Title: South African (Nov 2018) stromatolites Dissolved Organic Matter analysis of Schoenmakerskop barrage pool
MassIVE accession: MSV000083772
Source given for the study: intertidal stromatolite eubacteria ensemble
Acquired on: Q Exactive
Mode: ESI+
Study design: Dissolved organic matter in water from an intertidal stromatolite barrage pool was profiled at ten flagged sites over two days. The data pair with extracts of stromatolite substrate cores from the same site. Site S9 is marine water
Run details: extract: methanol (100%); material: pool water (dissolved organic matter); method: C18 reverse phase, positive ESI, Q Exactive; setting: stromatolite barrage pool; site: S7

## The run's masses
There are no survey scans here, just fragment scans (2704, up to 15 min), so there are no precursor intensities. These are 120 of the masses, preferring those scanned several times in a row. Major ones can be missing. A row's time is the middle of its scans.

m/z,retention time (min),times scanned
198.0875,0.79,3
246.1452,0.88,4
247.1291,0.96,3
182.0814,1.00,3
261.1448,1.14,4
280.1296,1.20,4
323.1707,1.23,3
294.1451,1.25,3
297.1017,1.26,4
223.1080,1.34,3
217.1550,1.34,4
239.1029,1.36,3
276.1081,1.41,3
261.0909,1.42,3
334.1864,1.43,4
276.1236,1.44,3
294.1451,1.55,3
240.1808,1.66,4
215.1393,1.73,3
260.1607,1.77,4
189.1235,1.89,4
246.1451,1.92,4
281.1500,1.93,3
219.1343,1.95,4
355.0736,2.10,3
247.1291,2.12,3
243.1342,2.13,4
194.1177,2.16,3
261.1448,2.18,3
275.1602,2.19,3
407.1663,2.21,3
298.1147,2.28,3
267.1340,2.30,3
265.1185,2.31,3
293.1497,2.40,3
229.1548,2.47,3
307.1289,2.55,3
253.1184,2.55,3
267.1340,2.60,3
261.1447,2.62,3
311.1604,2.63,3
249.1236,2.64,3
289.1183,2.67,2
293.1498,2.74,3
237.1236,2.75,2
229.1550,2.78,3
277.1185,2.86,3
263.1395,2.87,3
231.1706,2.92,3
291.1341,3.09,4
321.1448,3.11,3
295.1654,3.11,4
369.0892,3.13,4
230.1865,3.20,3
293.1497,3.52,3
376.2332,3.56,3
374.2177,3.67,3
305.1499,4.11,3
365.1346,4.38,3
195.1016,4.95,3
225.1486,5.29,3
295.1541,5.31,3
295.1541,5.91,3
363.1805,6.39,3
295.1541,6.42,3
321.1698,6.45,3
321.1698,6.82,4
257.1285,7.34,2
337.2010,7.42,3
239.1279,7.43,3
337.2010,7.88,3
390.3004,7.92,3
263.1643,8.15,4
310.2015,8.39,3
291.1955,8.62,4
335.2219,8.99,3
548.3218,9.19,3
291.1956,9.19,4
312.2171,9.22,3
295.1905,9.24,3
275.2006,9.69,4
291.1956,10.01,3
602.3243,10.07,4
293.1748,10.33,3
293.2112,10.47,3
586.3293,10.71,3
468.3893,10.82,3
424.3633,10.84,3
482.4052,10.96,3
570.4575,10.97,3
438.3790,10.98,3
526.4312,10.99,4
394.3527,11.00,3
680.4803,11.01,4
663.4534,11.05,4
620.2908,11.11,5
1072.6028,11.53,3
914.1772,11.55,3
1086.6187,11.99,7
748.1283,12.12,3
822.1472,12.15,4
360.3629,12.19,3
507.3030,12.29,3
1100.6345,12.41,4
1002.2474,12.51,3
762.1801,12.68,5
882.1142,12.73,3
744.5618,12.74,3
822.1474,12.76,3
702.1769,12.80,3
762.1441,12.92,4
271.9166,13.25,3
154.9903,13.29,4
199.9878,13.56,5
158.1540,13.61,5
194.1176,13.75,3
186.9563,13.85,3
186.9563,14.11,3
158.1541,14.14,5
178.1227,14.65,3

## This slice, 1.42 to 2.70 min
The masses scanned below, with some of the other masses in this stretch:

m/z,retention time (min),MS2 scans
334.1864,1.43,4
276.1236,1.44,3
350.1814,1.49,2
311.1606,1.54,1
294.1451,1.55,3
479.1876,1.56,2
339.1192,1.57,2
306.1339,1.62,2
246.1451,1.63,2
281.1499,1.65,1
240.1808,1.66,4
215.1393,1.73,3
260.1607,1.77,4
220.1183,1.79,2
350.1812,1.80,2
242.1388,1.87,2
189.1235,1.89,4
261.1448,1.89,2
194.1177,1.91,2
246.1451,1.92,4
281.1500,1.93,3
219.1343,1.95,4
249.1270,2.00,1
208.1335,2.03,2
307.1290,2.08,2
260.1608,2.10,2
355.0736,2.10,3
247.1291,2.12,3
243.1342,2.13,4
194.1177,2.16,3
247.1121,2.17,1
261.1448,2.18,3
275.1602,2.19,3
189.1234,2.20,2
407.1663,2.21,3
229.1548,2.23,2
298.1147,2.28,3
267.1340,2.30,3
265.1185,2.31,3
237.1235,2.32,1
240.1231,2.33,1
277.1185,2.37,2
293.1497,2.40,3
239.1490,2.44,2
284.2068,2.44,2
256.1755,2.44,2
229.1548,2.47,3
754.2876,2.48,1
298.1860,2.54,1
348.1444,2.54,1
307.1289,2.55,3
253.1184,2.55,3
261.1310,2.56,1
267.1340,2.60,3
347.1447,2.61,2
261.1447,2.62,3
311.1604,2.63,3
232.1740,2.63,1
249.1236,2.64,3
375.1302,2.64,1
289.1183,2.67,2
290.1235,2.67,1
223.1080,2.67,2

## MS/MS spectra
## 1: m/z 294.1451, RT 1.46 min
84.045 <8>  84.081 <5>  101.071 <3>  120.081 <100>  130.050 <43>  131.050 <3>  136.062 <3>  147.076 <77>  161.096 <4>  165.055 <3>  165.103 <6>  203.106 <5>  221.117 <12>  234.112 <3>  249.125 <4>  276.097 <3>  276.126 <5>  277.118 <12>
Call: Level 3: C14H19N3O4 | [M+H]+ | Phe-Gln or isomer | C(CCC(N)=O)(NC(=O)C(N)Cc1ccccc1)C(=O)O. Compound class: Organic acids and derivatives > Carboxylic acids and derivatives.
Peaks: 84.045: C4H6NO+ | 84.081: C5H10N+ | 101.071: C4H9N2O+ | 120.081: C8H10N+ | 130.050: C5H8NO3+ | 131.050: C9H7O+ | 147.076: C5H11N2O3+ | 165.103: C9H13N2O+ | 277.118: C14H17N2O4+ (loss of NH3)

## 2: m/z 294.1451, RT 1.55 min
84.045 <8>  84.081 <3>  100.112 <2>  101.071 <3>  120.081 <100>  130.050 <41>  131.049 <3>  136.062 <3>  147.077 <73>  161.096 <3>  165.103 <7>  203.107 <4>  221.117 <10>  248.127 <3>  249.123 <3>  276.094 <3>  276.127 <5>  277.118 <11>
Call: Tentative: Phe-Gln (C14H19N3O4, [M+H]+), NC(=O)CCC(NC(=O)C(N)Cc1ccccc1)C(=O)O, or a close isomer. (Organic acids and derivatives > Carboxylic acids and derivatives).
Peaks: 84.045: C4H6NO+ | 84.081: C5H10N+ | 101.071: C4H9N2O+ | 120.081: C8H10N+ | 130.050: C5H8NO3+ | 131.049: C9H7O+ | 147.077: C5H11N2O3+ | 165.103: C9H13N2O+ | 249.123: C13H17N2O3+ (loss of CH3NO) | 277.118: C14H17N2O4+ (loss of NH3)

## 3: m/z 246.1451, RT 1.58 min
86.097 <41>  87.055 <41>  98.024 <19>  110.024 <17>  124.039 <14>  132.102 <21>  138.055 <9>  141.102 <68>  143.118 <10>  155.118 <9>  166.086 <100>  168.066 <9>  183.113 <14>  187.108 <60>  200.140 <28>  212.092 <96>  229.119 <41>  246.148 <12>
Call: Ion C10H20N3O4+, likely [M+H]+ of C10H19N3O4; structure open. Estimated probability 0.98. Class: Carboxylic acids and derivatives.
Possible structures for C10H19N3O4 [M+H]+ (probability): 0.18 Asparaginyl-Isoleucine, CCC(C)C(NC(=O)C(N)CC(N)=O)C(=O)O | 0.04 Asn-Leu, CC(C)CC(NC(=O)C(N)CC(N)=O)C(=O)O | 0.78 something else
Peaks: 86.097: C5H12N+ | 87.055: C3H7N2O+ | 98.024: C4H4NO2+ | 110.024: C5H4NO2+ | 124.039: C6H6NO2+ | 132.102: C6H14NO2+ | 138.055: C7H8NO2+ | 141.102: C7H13N2O+ | 143.118: C7H15N2O+ | 155.118: C8H15N2O+ (loss of C2H5NO3) | 166.086: C9H12NO2+ | 168.066: C8H10NO3+ | 183.113: C9H15N2O2+ (loss of CH5NO2) | 187.108: C8H15N2O3+ (loss of C2H5NO) | 200.140: C9H18N3O2+ (loss of CH2O2) | 229.119: C10H17N2O4+ (loss of NH3)

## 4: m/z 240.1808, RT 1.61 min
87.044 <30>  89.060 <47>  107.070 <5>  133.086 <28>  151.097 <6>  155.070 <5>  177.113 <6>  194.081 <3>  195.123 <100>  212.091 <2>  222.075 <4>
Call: Ion C10H26NO5+, likely [M+NH4]+ of C10H22O5; structure open. Estimated probability 0.93. Class: Organooxygen compounds.
Possible structures for C10H22O5 [M+NH4]+ (probability): 0.43 3,6,9,12-Tetraoxatetradecan-1-ol, CCOCCOCCOCCOCCO | 0.57 something else
Peaks: 87.044: C4H7O2+ | 89.060: C4H9O2+ | 107.070: C4H11O3+ | 151.097: C6H15O4+ (loss of C4H11NO) | 177.113: C8H17O4+ | 195.123: C8H19O5+ (loss of C2H7N)

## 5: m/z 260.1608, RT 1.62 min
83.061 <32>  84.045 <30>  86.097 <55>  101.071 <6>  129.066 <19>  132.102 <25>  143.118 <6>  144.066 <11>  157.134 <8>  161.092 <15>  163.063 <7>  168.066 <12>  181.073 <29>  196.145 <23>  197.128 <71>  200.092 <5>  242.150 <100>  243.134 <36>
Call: Ion C11H22N3O4+, likely [M+H]+ of C11H21N3O4; structure open. Estimated probability 0.96. Class: Carboxylic acids and derivatives.
Possible structures for C11H21N3O4 [M+H]+ (probability): 0.10 Gln-Ile, CCC(C)C(NC(=O)C(N)CCC(N)=O)C(=O)O | 0.06 Gln-Leu, CC(C)CC(NC(=O)C(N)CCC(N)=O)C(=O)O | 0.84 something else
Peaks: 83.061: C4H7N2+ | 84.045: C4H6NO+ | 86.097: C5H12N+ | 101.071: C4H9N2O+ | 129.066: C5H9N2O2+ | 132.102: C6H14NO2+ | 143.118: C7H15N2O+ | 144.066: C6H10NO3+ | 157.134: C8H17N2O+ | 161.092: C6H13N2O3+ (loss of C5H9NO) | 168.066: C8H10NO3+ | 181.073: C9H11NO3+• | 196.145: C10H18N3O+ (loss of CH2O2 + H2O) | 197.128: C10H17N2O2+ (loss of CH5NO2) | 200.092: C9H14NO4+ (loss of C2H8N2) | 242.150: C11H20N3O3+ (loss of H2O) | 243.134: C11H19N2O4+ (loss of NH3)

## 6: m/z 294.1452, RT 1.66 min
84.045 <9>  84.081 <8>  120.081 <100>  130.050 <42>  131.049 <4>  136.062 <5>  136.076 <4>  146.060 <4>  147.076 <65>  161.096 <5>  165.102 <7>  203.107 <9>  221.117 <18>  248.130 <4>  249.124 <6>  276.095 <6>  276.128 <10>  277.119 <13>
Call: C14H19N3O4, [M+H]+: Phe-Gln or an isomer (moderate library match). C(CC(N)=O)C(NC(=O)C(N)Cc1ccccc1)C(=O)O. Class: Carboxylic acids and derivatives.
Peaks: 84.045: C4H6NO+ | 84.081: C5H10N+ | 120.081: C8H10N+ | 130.050: C5H8NO3+ | 131.049: C9H7O+ | 147.076: C5H11N2O3+ | 165.102: C9H13N2O+ | 249.124: C13H17N2O3+ (loss of CH3NO) | 277.119: C14H17N2O4+ (loss of NH3)

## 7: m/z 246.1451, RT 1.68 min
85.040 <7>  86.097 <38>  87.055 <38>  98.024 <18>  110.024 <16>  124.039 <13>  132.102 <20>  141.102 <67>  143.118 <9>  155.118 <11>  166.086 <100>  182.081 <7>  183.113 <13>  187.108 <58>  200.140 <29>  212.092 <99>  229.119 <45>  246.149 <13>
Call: Ion C10H20N3O4+, likely [M+H]+ of C10H19N3O4; structure open. Estimated probability 0.98. Class: Carboxylic acids and derivatives.
Possible structures for C10H19N3O4 [M+H]+ (probability): 0.18 Asparaginyl-Isoleucine, CCC(C)C(NC(=O)C(N)CC(N)=O)C(=O)O | 0.04 Asn-Leu, CC(C)CC(NC(=O)C(N)CC(N)=O)C(=O)O | 0.78 something else
Peaks: 85.040: C3H5N2O+ | 86.097: C5H12N+ | 87.055: C3H7N2O+ | 98.024: C4H4NO2+ | 110.024: C5H4NO2+ | 124.039: C6H6NO2+ | 132.102: C6H14NO2+ | 141.102: C7H13N2O+ | 143.118: C7H15N2O+ | 155.118: C8H15N2O+ (loss of C2H5NO3) | 166.086: C9H12NO2+ | 182.081: C9H12NO3+ | 183.113: C9H15N2O2+ (loss of CH5NO2) | 187.108: C8H15N2O3+ (loss of C2H5NO) | 200.140: C9H18N3O2+ (loss of CH2O2) | 229.119: C10H17N2O4+ (loss of NH3)

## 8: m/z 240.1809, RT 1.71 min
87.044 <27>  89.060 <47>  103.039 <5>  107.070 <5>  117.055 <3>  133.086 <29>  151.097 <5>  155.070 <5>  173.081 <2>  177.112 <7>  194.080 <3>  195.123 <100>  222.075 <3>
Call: Ion C10H26NO5+, likely [M+NH4]+ of C10H22O5; structure open. Estimated probability 0.94. Class: Organooxygen compounds.
Possible structures for C10H22O5 [M+NH4]+ (probability): 0.43 3,6,9,12-Tetraoxatetradecan-1-ol, CCOCCOCCOCCOCCO | 0.57 something else
Peaks: 87.044: C4H7O2+ | 89.060: C4H9O2+ | 103.039: C4H7O3+ | 107.070: C4H11O3+ | 151.097: C6H15O4+ (loss of C4H11NO) | 177.112: C8H17O4+ | 195.123: C8H19O5+ (loss of C2H7N)

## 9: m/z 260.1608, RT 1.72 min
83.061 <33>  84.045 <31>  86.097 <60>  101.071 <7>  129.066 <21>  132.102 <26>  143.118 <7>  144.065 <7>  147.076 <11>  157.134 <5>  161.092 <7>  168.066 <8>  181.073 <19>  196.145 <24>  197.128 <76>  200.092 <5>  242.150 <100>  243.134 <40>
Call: Ion C11H22N3O4+, likely [M+H]+ of C11H21N3O4; structure open. Estimated probability 0.97. Class: Carboxylic acids and derivatives.
Possible structures for C11H21N3O4 [M+H]+ (probability): 0.10 Gln-Ile, CCC(C)C(NC(=O)C(N)CCC(N)=O)C(=O)O | 0.06 Gln-Leu, CC(C)CC(NC(=O)C(N)CCC(N)=O)C(=O)O | 0.84 something else
Peaks: 83.061: C4H7N2+ | 84.045: C4H6NO+ | 86.097: C5H12N+ | 101.071: C4H9N2O+ | 129.066: C5H9N2O2+ | 132.102: C6H14NO2+ | 143.118: C7H15N2O+ | 144.065: C6H10NO3+ | 147.076: C5H11N2O3+ | 157.134: C8H17N2O+ | 161.092: C6H13N2O3+ (loss of C5H9NO) | 168.066: C8H10NO3+ | 181.073: C9H11NO3+• | 196.145: C10H18N3O+ (loss of CH2O2 + H2O) | 197.128: C10H17N2O2+ (loss of CH5NO2) | 200.092: C9H14NO4+ (loss of C2H8N2) | 242.150: C11H20N3O3+ (loss of H2O) | 243.134: C11H19N2O4+ (loss of NH3)

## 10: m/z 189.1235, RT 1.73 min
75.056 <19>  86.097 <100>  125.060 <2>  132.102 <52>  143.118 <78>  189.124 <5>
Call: Ion C8H17N2O3+, likely [M+H]+ of C8H16N2O3; structure open. Estimated probability 0.97.
Possible structures for C8H16N2O3 [M+H]+ (probability): 0.15 Gly-Ile, CCC(C)C(NC(=O)CN)C(=O)O | 0.12 Gly-Leu, CC(C)CC(NC(=O)CN)C(=O)O | 0.73 something else
Peaks: 75.056: C2H7N2O+ | 86.097: C5H12N+ | 132.102: C6H14NO2+ (loss of C2H3NO) | 143.118: C7H15N2O+ (loss of CH2O2) | 189.124: precursor

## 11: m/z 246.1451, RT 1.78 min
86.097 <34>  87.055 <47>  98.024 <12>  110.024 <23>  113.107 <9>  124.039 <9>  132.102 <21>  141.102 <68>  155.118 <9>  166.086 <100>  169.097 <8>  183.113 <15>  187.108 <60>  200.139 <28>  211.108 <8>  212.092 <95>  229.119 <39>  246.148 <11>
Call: Ion C10H20N3O4+, likely [M+H]+ of C10H19N3O4; structure open. Estimated probability 0.99. Class: Carboxylic acids and derivatives.
Possible structures for C10H19N3O4 [M+H]+ (probability): 0.18 Asparaginyl-Isoleucine, CCC(C)C(NC(=O)C(N)CC(N)=O)C(=O)O | 0.04 Asn-Leu, CC(C)CC(NC(=O)C(N)CC(N)=O)C(=O)O | 0.78 something else
Peaks: 86.097: C5H12N+ | 87.055: C3H7N2O+ | 98.024: C4H4NO2+ | 110.024: C5H4NO2+ | 113.107: C6H13N2+ | 124.039: C6H6NO2+ | 132.102: C6H14NO2+ | 141.102: C7H13N2O+ | 155.118: C8H15N2O+ (loss of C2H5NO3) | 166.086: C9H12NO2+ | 169.097: C8H13N2O2+ (loss of C2H7NO2) | 183.113: C9H15N2O2+ (loss of CH5NO2) | 187.108: C8H15N2O3+ (loss of C2H5NO) | 200.139: C9H18N3O2+ (loss of CH2O2) | 211.108: C10H15N2O3+ (loss of H2O + NH3) | 229.119: C10H17N2O4+ (loss of NH3)

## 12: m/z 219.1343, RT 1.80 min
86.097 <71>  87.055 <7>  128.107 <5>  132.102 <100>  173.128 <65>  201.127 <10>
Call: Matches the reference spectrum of Serylleucine. Formula C9H18N2O4, ion [M+H]+, structure C(N)(CO)C(=O)NC(CC(C)C)C(=O)O. Regioisomers cannot be ruled out by MS2.
Peaks: 86.097: C5H12N+ | 87.055: C3H7N2O+ | 132.102: C6H14NO2+ (loss of C3H5NO2) | 173.128: C8H17N2O2+ (loss of CH2O2)

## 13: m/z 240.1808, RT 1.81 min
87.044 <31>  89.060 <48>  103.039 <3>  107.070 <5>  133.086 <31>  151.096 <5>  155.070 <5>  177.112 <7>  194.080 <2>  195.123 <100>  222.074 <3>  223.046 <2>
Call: Ion C10H26NO5+, likely [M+NH4]+ of C10H22O5; structure open. Estimated probability 0.94. Class: Organooxygen compounds.
Possible structures for C10H22O5 [M+NH4]+ (probability): 0.43 3,6,9,12-Tetraoxatetradecan-1-ol, CCOCCOCCOCCOCCO | 0.57 something else
Peaks: 87.044: C4H7O2+ | 89.060: C4H9O2+ | 107.070: C4H11O3+ | 151.096: C6H15O4+ (loss of C4H11NO) | 177.112: C8H17O4+ | 195.123: C8H19O5+ (loss of C2H7N)

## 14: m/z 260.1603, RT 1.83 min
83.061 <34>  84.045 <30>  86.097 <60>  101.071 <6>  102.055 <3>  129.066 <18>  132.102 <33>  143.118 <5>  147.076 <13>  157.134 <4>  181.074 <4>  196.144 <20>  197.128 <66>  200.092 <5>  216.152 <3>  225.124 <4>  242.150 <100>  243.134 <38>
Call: Ion C11H22N3O4+, likely [M+H]+ of C11H21N3O4; structure open. Estimated probability 0.98.
Possible structures for C11H21N3O4 [M+H]+ (probability): 0.10 Gln-Ile, CCC(C)C(NC(=O)C(N)CCC(N)=O)C(=O)O | 0.06 Gln-Leu, CC(C)CC(NC(=O)C(N)CCC(N)=O)C(=O)O | 0.84 something else
Peaks: 83.061: C4H7N2+ | 84.045: C4H6NO+ | 86.097: C5H12N+ | 101.071: C4H9N2O+ | 129.066: C5H9N2O2+ | 132.102: C6H14NO2+ | 143.118: C7H15N2O+ | 147.076: C5H11N2O3+ | 157.134: C8H17N2O+ | 196.144: C10H18N3O+ (loss of CH2O2 + H2O) | 197.128: C10H17N2O2+ (loss of CH5NO2) | 200.092: C9H14NO4+ (loss of C2H8N2) | 242.150: C11H20N3O3+ (loss of H2O) | 243.134: C11H19N2O4+ (loss of NH3)

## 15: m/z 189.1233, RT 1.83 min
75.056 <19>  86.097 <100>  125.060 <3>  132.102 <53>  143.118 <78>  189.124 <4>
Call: Ion C8H17N2O3+, likely [M+H]+ of C8H16N2O3; structure open. Estimated probability 0.97. Class: Carboxylic acids and derivatives.
Possible structures for C8H16N2O3 [M+H]+ (probability): 0.16 Gly-Ile, CCC(C)C(NC(=O)CN)C(=O)O | 0.12 Gly-Leu, CC(C)CC(NC(=O)CN)C(=O)O | 0.72 something else
Peaks: 75.056: C2H7N2O+ | 86.097: C5H12N+ | 132.102: C6H14NO2+ (loss of C2H3NO) | 143.118: C7H15N2O+ (loss of CH2O2) | 189.124: precursor

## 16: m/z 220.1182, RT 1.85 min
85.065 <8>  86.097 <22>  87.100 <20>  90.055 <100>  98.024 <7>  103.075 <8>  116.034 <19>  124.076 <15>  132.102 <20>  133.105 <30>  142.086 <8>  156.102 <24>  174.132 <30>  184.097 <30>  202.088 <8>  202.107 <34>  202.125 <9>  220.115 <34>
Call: [M+H]+ of C9H17NO5, probably pantothenic acid, CC(C)(CO)C(O)C(=O)NCCC(=O)O. Estimated probability 0.77.
Possible structures for C9H17NO5 [M+H]+ (probability): 0.77 pantothenic acid, CC(C)(CO)C(O)C(=O)NCCC(=O)O | 0.04 3-[(2,4-dihydroxy-4-methylpentanoyl)amino]propanoic acid, CC(C)(O)CC(O)C(=O)NCCC(=O)O | 0.19 something else
Peaks: 85.065: C5H9O+ | 86.097: C5H12N+ | 90.055: C3H8NO2+ | 98.024: C4H4NO2+ | 103.075: C5H11O2+ | 116.034: C4H6NO3+ | 124.076: C7H10NO+ | 132.102: C6H14NO2+ (loss of C3H4O3) | 142.086: C7H12NO2+ (loss of C2H6O3) | 156.102: C8H14NO2+ (loss of CH2O2 + H2O) | 184.097: C9H14NO3+ (loss of 2 H2O) | 202.107: C9H16NO4+ (loss of H2O)

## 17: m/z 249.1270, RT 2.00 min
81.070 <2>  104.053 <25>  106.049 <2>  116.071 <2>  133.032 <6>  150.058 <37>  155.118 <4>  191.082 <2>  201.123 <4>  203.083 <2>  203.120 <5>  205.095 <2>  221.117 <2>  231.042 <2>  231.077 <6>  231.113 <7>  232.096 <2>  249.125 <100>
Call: Ion C10H21N2O3S+, likely [M+H]+ of C10H20N2O3S; structure open. Estimated probability 0.99. Class: Carboxylic acids and derivatives.
Peaks: 81.070: C6H9+ | 104.053: C4H10NS+ | 116.071: C5H10NO2+ | 133.032: C5H9O2S+ | 150.058: C5H12NO2S+ (loss of C5H9NO) | 155.118: C8H15N2O+ (loss of C2H6O2S) | 201.123: C9H17N2O3+ (loss of CH4S) | 203.120: C9H19N2OS+ (loss of CH2O2) | 249.125: precursor

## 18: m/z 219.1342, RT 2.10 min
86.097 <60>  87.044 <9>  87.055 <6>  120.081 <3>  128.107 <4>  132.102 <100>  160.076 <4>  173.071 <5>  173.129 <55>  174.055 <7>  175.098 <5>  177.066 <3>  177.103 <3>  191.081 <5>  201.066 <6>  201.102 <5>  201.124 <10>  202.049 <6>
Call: Tentatively Serylleucine, CC(C)CC(NC(=O)C(N)CO)C(=O)O or a related isomer (C9H18N2O4, [M+H]+). Estimated probability 0.68. Class: Carboxylic acids and derivatives.
Peaks: 86.097: C5H12N+ | 87.044: C4H7O2+ | 87.055: C3H7N2O+ | 128.107: C7H14NO+ (loss of C2H5NO3) | 132.102: C6H14NO2+ (loss of C3H5NO2) | 173.129: C8H17N2O2+ (loss of CH2O2) | 201.124: C9H17N2O3+ (loss of H2O)

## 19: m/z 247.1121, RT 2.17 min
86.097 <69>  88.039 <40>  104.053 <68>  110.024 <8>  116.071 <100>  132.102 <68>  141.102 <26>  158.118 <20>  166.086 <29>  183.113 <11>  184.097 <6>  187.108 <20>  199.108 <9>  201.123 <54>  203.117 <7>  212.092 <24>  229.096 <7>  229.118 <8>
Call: Low-mass fragments fit 158.118 C8H16NO2+, 141.102 C7H13N2O+, 132.102 C6H14NO2+, 116.071 C5H10NO2+, 88.039 C3H6NO2+, 86.097 C5H12N+. Commonly read as 86.097 (leucine or isoleucine immonium), though other structures fit. Formula: undetermined. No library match.

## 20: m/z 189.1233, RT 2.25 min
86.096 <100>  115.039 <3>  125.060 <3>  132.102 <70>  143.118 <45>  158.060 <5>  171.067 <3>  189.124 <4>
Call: Ion C8H17N2O3+, likely [M+H]+ of C8H16N2O3; structure open. Estimated probability 0.96. Class: Carboxylic acids and derivatives.
Possible structures for C8H16N2O3 [M+H]+ (probability): 0.15 Gly-Ile, CCC(C)C(NC(=O)CN)C(=O)O | 0.12 Gly-Leu, CC(C)CC(NC(=O)CN)C(=O)O | 0.73 something else
Peaks: 86.096: C5H12N+ | 132.102: C6H14NO2+ (loss of C2H3NO) | 143.118: C7H15N2O+ (loss of CH2O2) | 189.124: precursor

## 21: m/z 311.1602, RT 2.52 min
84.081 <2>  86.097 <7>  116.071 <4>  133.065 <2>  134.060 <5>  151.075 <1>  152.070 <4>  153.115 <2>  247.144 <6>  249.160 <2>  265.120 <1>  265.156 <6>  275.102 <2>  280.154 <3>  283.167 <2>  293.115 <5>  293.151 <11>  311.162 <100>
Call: Best ion formula, uncertain: C15H23N2O5+. Estimated probability 0.76.
Peaks: 84.081: C5H10N+ | 86.097: C5H12N+ | 116.071: C5H10NO2+ | 133.065: C9H9O+ | 134.060: C8H8NO+ | 151.075: C9H11O2+ | 152.070: C8H10NO2+ | 247.144: C14H19N2O2+ (loss of CH2O2 + H2O) | 249.160: C14H21N2O2+ (loss of CH2O3) | 311.162: precursor

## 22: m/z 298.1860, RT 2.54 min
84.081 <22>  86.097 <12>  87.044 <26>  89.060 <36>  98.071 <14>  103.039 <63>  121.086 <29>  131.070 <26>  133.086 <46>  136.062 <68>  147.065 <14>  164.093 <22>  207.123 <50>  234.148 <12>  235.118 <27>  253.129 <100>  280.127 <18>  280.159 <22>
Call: Ion formula C12H28NO7+; adduct and structure open. A better scan would help confirm this. Estimated probability 0.93.
Peaks: 87.044: C4H7O2+ | 89.060: C4H9O2+ | 103.039: C4H7O3+ | 131.070: C6H11O3+ | 133.086: C6H13O3+ | 147.065: C6H11O4+ | 207.123: C9H19O5+ (loss of C3H9NO2) | 235.118: C10H19O6+ | 253.129: C10H21O7+ (loss of C2H7N)

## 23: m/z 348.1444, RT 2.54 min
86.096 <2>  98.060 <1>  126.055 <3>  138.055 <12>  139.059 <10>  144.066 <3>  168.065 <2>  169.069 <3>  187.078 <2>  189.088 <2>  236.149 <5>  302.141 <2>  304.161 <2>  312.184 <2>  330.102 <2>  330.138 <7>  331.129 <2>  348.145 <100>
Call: Best ion formula, uncertain: C18H22NO6+.

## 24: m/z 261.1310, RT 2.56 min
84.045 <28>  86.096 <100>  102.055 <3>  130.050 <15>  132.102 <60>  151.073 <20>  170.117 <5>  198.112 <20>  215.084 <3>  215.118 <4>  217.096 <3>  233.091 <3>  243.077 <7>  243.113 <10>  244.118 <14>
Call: Low-mass fragments fit 132.102 C6H14NO2+, 86.096 C5H12N+, 84.045 C4H6NO+. Commonly read as 86.096 (leucine or isoleucine immonium), 84.045 (glutamate or glutamine fragment), though other structures fit. Formula: undetermined. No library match.

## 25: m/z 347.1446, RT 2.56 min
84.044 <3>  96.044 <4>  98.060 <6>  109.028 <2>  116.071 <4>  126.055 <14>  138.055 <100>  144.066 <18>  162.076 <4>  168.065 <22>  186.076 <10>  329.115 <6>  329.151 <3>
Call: [M+H-H2O]+ of C14H24N2O9; best candidate, uncertain: (NAM)-A, CC(=O)NC1C(O)OC(CO)C(O)C1OC(C)C(=O)NC(C)C(=O)O. Estimated probability 0.51. Class: Organooxygen compounds.
Possible structures for C14H24N2O9 [M+H-H2O]+ (probability): 0.51 (NAM)-A, CC(=O)NC1C(O)OC(CO)C(O)C1OC(C)C(=O)NC(C)C(=O)O | 0.49 something else
Peaks: 96.044: C5H6NO+ | 98.060: C5H8NO+ | 126.055: C6H8NO2+ | 138.055: C7H8NO2+ | 144.066: C6H10NO3+ | 162.076: C6H12NO4+ | 168.065: C8H10NO3+ | 186.076: C8H12NO4+

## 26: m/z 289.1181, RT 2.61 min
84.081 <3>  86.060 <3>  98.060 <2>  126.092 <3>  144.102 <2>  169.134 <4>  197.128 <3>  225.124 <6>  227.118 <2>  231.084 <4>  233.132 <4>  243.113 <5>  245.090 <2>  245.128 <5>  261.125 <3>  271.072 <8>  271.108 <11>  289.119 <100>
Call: Ion C15H17N2O4+, likely [M+H]+ of C15H16N2O4; structure open.

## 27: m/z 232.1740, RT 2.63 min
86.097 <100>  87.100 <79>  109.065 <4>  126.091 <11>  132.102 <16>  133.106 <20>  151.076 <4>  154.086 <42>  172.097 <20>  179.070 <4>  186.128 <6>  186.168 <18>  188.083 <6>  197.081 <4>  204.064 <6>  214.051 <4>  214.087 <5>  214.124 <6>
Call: Tentatively H-Ile-Val-OH, CCC(C)C(N)C(=O)NC(C(=O)O)C(C)C or a related isomer (C11H22N2O3, [M+H]+). Estimated probability 0.51. Class: Carboxylic acids and derivatives. The selected precursor is its M+1 isotope peak.

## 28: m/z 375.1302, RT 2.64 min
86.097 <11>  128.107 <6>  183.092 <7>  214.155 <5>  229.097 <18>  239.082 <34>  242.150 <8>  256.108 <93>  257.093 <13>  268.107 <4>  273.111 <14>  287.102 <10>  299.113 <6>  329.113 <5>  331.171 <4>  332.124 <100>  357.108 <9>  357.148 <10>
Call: Losses from the precursor: HNCO to 332.124. Low-mass fragments fit 128.107 C7H14NO+, 86.097 C5H12N+. Formula candidates: C17H19N4O6+, score 0.49. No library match.

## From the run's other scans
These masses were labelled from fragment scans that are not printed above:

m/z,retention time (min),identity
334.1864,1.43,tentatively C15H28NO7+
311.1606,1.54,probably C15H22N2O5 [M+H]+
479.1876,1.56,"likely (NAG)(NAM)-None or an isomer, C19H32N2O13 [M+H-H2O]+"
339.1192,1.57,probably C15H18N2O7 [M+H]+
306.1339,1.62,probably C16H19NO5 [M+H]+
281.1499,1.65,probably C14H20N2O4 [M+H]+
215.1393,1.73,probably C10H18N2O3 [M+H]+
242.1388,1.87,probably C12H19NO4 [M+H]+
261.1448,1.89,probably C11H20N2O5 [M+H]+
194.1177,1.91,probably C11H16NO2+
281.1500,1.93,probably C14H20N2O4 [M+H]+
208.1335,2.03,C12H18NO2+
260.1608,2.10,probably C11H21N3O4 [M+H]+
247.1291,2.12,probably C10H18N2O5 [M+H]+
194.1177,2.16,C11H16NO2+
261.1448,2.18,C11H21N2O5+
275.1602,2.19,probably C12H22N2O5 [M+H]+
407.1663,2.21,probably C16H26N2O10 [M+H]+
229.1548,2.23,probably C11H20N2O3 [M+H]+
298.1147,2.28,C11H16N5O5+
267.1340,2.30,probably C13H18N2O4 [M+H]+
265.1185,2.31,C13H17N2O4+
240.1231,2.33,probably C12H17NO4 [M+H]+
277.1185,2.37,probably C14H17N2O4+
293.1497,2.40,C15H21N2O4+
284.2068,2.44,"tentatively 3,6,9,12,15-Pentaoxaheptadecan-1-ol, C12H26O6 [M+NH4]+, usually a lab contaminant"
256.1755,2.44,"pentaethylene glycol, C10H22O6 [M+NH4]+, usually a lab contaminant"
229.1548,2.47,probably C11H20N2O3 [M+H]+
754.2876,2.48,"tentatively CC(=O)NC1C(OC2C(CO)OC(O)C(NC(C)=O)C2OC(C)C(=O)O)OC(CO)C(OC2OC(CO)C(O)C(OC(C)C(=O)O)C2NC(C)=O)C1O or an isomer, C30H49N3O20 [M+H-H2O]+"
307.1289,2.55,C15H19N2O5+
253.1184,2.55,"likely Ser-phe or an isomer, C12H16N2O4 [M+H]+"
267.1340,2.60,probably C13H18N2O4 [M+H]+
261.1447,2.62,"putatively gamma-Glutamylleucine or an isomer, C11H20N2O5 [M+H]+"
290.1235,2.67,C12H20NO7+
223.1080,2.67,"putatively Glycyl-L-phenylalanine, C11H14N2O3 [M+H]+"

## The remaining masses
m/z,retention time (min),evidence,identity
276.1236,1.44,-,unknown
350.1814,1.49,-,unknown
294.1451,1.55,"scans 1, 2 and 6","tentatively Phe-Gln or an isomer, C14H19N3O4 [M+H]+"
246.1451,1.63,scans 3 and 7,probably C10H19N3O4 [M+H]+
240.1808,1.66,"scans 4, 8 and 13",probably C10H22O5 [M+NH4]+
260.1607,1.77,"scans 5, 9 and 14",probably C11H21N3O4 [M+H]+
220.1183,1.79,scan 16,"likely pantothenic acid, C9H17NO5 [M+H]+"
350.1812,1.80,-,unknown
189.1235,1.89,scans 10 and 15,probably C8H16N2O3 [M+H]+
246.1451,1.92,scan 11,probably C10H19N3O4 [M+H]+
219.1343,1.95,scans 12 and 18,"putatively Serylleucine or an isomer, C9H18N2O4 [M+H]+"
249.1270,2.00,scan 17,probably C10H20N2O3S [M+H]+
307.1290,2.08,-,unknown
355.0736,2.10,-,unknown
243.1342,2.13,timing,probably [M+H-NH3]+ of the molecule that gives 260.1608 (C11H21N3O4)
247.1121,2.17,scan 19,unknown
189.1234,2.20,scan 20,probably C8H16N2O3 [M+H]+
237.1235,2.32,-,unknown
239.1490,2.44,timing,"probably [M+H]+ of the molecule that gives 256.1755 (pentaethylene glycol), usually a lab contaminant"
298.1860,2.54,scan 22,probably C12H28NO7+
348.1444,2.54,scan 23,tentatively C18H22NO6+
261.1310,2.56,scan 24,unknown
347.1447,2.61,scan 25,"tentatively (NAM)-A, C14H24N2O9 [M+H-H2O]+"
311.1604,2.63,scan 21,tentatively C15H23N2O5+
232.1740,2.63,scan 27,perhaps an isotope peak of C11H23N2O3+
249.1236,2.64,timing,probably [M+H-H2O]+ of the molecule that gives 267.1340 (C13H18N2O4)
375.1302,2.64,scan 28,unknown
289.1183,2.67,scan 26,probably C15H16N2O4 [M+H]+

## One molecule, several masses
- At 2.10 min, 2 masses probably come from one molecule, C11H21N3O4: 260.1608 [M+H]+ and 243.1342 [M+H-NH3]+.
- At 2.44 min, 2 masses probably come from one molecule, pentaethylene glycol (C10H22O6), usually a lab contaminant: 256.1755 [M+NH4]+ and 239.1490 [M+H]+.
- At 2.60 min, 2 masses probably come from one molecule, C13H18N2O4: 267.1340 [M+H]+ and 249.1236 [M+H-H2O]+.